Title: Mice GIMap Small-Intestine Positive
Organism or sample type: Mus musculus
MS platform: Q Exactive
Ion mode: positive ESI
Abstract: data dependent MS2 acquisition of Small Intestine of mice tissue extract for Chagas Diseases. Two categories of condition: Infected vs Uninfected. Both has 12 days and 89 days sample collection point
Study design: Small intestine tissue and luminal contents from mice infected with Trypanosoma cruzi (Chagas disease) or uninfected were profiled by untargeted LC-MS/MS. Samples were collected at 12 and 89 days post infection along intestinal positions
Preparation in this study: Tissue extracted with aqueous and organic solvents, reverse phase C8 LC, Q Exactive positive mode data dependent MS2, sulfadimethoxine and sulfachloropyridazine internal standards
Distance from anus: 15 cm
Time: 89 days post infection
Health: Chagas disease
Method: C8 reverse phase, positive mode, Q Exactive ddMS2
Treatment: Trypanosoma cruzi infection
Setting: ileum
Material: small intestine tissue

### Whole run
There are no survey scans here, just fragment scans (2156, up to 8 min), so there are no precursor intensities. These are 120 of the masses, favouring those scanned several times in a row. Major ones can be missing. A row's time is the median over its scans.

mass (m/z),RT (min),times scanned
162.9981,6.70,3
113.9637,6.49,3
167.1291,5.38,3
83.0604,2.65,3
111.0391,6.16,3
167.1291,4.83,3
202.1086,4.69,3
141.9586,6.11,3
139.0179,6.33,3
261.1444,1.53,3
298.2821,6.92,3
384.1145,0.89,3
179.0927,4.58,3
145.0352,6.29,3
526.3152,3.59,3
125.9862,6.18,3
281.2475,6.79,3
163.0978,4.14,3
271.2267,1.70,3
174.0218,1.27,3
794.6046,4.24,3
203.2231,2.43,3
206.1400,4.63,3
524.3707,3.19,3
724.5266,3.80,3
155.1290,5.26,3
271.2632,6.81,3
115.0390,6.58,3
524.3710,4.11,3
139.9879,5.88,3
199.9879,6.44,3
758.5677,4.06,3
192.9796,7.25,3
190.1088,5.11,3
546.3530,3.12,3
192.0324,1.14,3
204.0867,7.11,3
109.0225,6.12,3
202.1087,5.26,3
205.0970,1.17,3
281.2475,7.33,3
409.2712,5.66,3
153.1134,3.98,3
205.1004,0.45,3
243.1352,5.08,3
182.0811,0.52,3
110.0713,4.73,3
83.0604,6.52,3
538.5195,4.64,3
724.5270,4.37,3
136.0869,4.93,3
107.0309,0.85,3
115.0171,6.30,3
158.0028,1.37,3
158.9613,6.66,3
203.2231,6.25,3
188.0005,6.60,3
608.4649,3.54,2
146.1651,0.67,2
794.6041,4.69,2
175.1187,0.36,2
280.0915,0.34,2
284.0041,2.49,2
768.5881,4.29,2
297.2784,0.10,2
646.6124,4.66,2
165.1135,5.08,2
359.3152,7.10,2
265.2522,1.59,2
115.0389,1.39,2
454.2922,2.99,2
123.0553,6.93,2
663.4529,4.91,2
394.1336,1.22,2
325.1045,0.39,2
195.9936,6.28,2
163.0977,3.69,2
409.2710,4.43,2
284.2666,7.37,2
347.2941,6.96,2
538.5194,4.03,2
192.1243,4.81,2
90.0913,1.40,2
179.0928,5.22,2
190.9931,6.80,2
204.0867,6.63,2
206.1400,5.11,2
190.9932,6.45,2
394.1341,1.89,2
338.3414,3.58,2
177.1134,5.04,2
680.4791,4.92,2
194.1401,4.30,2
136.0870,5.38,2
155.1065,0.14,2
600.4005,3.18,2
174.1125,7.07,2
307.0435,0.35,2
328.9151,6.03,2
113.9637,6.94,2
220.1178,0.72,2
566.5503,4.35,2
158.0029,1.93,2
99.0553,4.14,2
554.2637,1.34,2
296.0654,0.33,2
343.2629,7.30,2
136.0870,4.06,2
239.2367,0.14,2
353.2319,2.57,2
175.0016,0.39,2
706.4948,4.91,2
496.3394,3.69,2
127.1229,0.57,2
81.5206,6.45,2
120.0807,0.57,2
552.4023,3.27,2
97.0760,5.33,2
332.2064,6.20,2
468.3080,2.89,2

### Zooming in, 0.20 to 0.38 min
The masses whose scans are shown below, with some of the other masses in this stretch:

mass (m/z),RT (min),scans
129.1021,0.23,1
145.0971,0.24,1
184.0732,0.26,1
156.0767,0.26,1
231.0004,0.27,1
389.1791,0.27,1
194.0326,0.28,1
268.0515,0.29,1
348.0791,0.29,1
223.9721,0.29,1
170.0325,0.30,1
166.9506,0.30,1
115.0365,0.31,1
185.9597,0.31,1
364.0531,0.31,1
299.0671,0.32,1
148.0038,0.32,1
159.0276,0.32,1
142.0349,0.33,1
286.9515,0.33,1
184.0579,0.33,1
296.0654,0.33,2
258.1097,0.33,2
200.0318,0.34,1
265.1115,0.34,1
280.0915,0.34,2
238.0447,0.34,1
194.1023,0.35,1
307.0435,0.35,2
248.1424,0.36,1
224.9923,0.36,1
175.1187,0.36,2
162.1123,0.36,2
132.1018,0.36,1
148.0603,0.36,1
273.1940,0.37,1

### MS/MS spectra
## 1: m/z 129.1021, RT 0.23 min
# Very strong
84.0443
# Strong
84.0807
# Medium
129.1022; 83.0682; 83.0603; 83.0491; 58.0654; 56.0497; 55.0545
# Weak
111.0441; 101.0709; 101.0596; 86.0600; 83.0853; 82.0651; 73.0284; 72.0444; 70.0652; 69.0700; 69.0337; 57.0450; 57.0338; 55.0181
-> C6H13N2O+; most likely C6H12N2O as [M+H]+. No structure assigned. Confidence 0.83.
Assigned peaks:
m/z 55.0181 C3H3O+ (loss of C3H10N2)
m/z 55.0545 C4H7+ (loss of C2H6N2O)
m/z 56.0497 C3H6N+ (loss of C3H7NO)
m/z 57.0338 C3H5O+ (loss of C3H8N2)
m/z 58.0654 C3H8N+ (loss of C3H5NO)
m/z 83.0491 C5H7O+ (loss of CH6N2)
m/z 83.0603 C4H7N2+ (loss of C2H6O)
m/z 84.0443 C4H6NO+ (loss of C2H7N)
m/z 84.0807 C5H10N+ (loss of CH3NO)
m/z 101.0709 C4H9N2O+ (loss of C2H4)
m/z 129.1022 C6H13N2O+ (precursor)
Structure candidates for C6H12N2O [M+H]+, most likely first:
5-(dimethylamino)pyrrolidin-2-one, CN(C)C1CCC(=O)N1 (0.10)
4-(dimethylamino)but-2-enamide, CN(C)CC=CC(N)=O (0.03)
other (0.87)

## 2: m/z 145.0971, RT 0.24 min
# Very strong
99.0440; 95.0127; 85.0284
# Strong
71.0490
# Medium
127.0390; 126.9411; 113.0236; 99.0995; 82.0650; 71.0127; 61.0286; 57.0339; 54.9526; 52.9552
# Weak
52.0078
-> C6H13N2O2+; most likely C6H12N2O2 as [M+H]+. No structure assigned. Confidence 0.92.
Assigned peaks:
m/z 57.0339 C3H5O+ (loss of C3H8N2O)
m/z 61.0286 C2H5O2+ (loss of C4H8N2)
m/z 71.0127 C3H3O2+ (loss of C3H10N2)
m/z 71.0490 C4H7O+ (loss of C2H6N2O)
m/z 82.0650 C5H8N+ (loss of CH5NO2)
m/z 85.0284 C4H5O2+ (loss of C2H8N2)
m/z 99.0440 C5H7O2+ (loss of CH6N2)

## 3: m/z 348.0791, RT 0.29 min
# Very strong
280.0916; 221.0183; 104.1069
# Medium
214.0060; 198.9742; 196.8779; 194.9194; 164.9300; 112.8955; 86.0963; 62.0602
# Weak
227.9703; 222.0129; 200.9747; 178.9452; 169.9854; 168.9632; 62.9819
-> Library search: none. No formula scored well. Low-mass fragments fit 104.1069 C5H14NO+, 86.0963 C5H12N+, 62.0602 C2H8NO+.

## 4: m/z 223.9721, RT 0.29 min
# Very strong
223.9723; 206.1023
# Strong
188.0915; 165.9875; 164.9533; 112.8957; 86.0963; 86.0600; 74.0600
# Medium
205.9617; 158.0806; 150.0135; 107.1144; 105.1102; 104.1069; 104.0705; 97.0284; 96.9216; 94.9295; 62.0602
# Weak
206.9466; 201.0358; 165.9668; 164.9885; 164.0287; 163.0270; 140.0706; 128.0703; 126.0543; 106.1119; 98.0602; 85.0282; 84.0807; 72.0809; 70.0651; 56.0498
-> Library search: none. No formula scored well. Precursor loses H2O to 205.9617, C5H7NO3 to 94.9295.

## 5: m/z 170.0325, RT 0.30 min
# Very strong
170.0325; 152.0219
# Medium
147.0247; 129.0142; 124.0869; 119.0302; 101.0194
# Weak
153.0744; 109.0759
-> Likely Creatine, CN(CC(=O)O)C(=N)N (C4H9N3O2, [M+K]+). Confidence 0.81. Class: Carboxylic acids and derivatives. This ion alone may not settle the call.
Assigned peaks:
m/z 152.0219 C4H7KN3O+ (loss of H2O)
m/z 170.0325 C4H9KN3O2+ (precursor)

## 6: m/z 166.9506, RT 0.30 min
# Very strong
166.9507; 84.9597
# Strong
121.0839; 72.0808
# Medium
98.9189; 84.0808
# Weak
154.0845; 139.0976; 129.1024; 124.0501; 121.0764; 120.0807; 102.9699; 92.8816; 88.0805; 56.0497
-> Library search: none. No formula scored well.

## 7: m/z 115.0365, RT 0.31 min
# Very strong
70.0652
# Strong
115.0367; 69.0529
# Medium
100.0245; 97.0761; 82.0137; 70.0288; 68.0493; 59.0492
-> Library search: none. No formula scored well. Low-mass fragments fit 70.0288 C3H4NO+, 59.0492 C3H7O+.

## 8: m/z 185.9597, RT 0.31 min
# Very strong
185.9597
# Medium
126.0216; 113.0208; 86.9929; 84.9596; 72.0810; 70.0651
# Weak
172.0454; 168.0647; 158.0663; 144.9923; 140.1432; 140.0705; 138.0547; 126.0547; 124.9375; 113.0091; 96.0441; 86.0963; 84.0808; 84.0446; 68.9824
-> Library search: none. No formula scored well.

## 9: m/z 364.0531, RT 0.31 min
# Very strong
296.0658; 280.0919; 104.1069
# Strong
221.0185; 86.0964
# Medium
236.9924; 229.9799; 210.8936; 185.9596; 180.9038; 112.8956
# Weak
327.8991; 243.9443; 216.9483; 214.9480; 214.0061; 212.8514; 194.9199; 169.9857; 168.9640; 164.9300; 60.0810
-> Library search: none. No formula scored well. Low-mass fragments fit 104.1069 C5H14NO+, 86.0964 C5H12N+.

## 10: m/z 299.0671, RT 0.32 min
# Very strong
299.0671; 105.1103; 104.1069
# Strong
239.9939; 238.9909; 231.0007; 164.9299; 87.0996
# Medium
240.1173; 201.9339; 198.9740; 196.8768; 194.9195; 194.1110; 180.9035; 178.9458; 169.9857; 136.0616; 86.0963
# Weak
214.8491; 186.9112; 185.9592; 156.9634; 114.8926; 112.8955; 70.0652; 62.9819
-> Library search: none. No formula scored well. Precursor loses C3H9N to 239.9939. Low-mass fragments fit 136.0616 C5H6N5+, 86.0963 C5H12N+.

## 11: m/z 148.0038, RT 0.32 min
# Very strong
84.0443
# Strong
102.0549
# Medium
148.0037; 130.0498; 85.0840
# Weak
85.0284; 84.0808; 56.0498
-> Ion formula C2H7NNaO3S+; adduct and structure open. This ion alone may not settle the call. Much of the strong signal is not assigned to this ion.

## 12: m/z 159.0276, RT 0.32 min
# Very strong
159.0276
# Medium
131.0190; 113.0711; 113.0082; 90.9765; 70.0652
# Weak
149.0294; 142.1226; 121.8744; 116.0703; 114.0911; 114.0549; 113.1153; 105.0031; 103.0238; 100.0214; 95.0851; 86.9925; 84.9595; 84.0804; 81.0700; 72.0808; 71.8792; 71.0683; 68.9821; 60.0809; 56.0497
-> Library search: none. No formula scored well.

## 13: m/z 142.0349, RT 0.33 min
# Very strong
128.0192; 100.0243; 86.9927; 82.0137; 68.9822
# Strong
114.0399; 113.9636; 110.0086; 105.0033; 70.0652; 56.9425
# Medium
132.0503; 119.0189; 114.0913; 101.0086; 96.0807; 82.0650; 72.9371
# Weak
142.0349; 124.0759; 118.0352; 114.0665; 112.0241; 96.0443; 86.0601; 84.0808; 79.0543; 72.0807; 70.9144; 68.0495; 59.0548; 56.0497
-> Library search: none. No formula scored well. Precursor loses CO to 114.0399, CH4O to 110.0086, C2H2O to 100.0243, C2H4O2 to 82.0137.

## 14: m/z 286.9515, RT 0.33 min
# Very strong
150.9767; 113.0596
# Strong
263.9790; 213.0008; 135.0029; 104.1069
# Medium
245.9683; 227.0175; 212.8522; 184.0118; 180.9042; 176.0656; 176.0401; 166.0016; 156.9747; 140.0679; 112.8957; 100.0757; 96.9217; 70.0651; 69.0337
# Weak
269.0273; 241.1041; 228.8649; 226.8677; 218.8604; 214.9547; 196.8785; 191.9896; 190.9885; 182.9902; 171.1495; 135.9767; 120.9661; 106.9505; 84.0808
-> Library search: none. No formula scored well. Low-mass fragments fit 70.0651 C4H8N+, 69.0337 C4H5O+.

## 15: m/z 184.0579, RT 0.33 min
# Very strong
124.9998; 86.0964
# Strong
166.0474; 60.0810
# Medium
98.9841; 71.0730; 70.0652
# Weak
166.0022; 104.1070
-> Tentative composition C6H11NNaO4+.

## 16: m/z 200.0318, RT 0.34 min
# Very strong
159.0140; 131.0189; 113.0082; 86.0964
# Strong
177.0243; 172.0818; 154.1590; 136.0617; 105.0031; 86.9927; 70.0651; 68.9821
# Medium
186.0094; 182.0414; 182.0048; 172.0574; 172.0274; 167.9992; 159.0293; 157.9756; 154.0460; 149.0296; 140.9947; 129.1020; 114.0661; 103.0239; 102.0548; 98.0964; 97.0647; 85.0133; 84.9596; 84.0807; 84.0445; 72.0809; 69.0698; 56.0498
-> Ion formula C6H11KNO4+; adduct and structure open. This ion alone may not settle the call. Much of the strong signal is not assigned to this ion.

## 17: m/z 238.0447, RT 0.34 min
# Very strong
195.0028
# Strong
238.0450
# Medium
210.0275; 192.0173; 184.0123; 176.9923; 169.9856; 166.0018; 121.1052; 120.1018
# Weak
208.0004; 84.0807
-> Tentatively glycerol-3-phosphoethanolamine, NCCOP(=O)(O)OCC(O)CO (C5H14NO6P, [M+Na]+). Confidence 0.58.
Assigned peaks:
m/z 120.1018 C5H14NO2+ (loss of NaO4P)
m/z 176.9923 C3H7NaO5P+ (loss of C2H7NO)
m/z 195.0028 C3H9NaO6P+ (loss of C2H5N)
m/z 238.0450 C5H14NNaO6P+ (precursor)
Structure candidates for C5H14NO6P [M+Na]+, most likely first:
glycerol-3-phosphoethanolamine, NCCOP(=O)(O)OCC(O)CO (0.58)
other (0.42)

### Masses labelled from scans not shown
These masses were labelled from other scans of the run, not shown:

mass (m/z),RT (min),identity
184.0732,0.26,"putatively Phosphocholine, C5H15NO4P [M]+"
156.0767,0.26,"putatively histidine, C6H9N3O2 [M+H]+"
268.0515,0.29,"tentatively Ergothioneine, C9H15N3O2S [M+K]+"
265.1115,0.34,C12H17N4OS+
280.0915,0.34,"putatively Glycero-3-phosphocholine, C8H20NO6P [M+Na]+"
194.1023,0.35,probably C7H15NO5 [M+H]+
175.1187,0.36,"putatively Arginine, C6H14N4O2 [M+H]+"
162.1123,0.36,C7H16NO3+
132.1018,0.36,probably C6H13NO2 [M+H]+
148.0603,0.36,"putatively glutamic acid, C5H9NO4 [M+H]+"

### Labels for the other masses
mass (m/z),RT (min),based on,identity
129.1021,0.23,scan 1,probably C6H12N2O [M+H]+
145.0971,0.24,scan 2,probably C6H12N2O2 [M+H]+
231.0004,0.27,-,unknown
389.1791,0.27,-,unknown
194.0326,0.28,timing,probably [M+K]+ of the molecule that gives 156.0767 (putatively histidine)
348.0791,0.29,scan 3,unknown
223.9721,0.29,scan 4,unknown
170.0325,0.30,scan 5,"likely Creatine, C4H9N3O2 [M+K]+"
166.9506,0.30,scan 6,unknown
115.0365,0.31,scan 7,unknown
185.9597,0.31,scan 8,unknown
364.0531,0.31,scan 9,unknown
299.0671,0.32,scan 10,unknown
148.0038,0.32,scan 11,probably C2H7NNaO3S+ (the spectrum may be mixed)
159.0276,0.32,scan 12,unknown
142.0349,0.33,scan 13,unknown
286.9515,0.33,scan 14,unknown
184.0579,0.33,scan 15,tentatively C6H11NNaO4+
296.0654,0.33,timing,probably [M+K]+ of the molecule that gives 280.0915 (putatively Glycero-3-phosphocholine)
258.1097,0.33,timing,probably [M+H]+ of the molecule that gives 280.0915 (putatively Glycero-3-phosphocholine)
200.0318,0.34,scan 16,probably C6H11KNO4+ (the spectrum may be mixed)
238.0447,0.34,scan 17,"tentatively glycerol-3-phosphoethanolamine, C5H14NO6P [M+Na]+"
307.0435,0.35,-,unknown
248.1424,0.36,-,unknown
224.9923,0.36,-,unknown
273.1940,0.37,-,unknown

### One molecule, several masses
- At 0.26 min, 2 masses probably come from one molecule, putatively histidine (C6H9N3O2): 156.0767 [M+H]+ and 194.0326 [M+K]+.
- At 0.34 min, 3 masses probably come from one molecule, putatively Glycero-3-phosphocholine (C8H20NO6P): 280.0915 [M+Na]+, 258.1097 [M+H]+ and 296.0654 [M+K]+.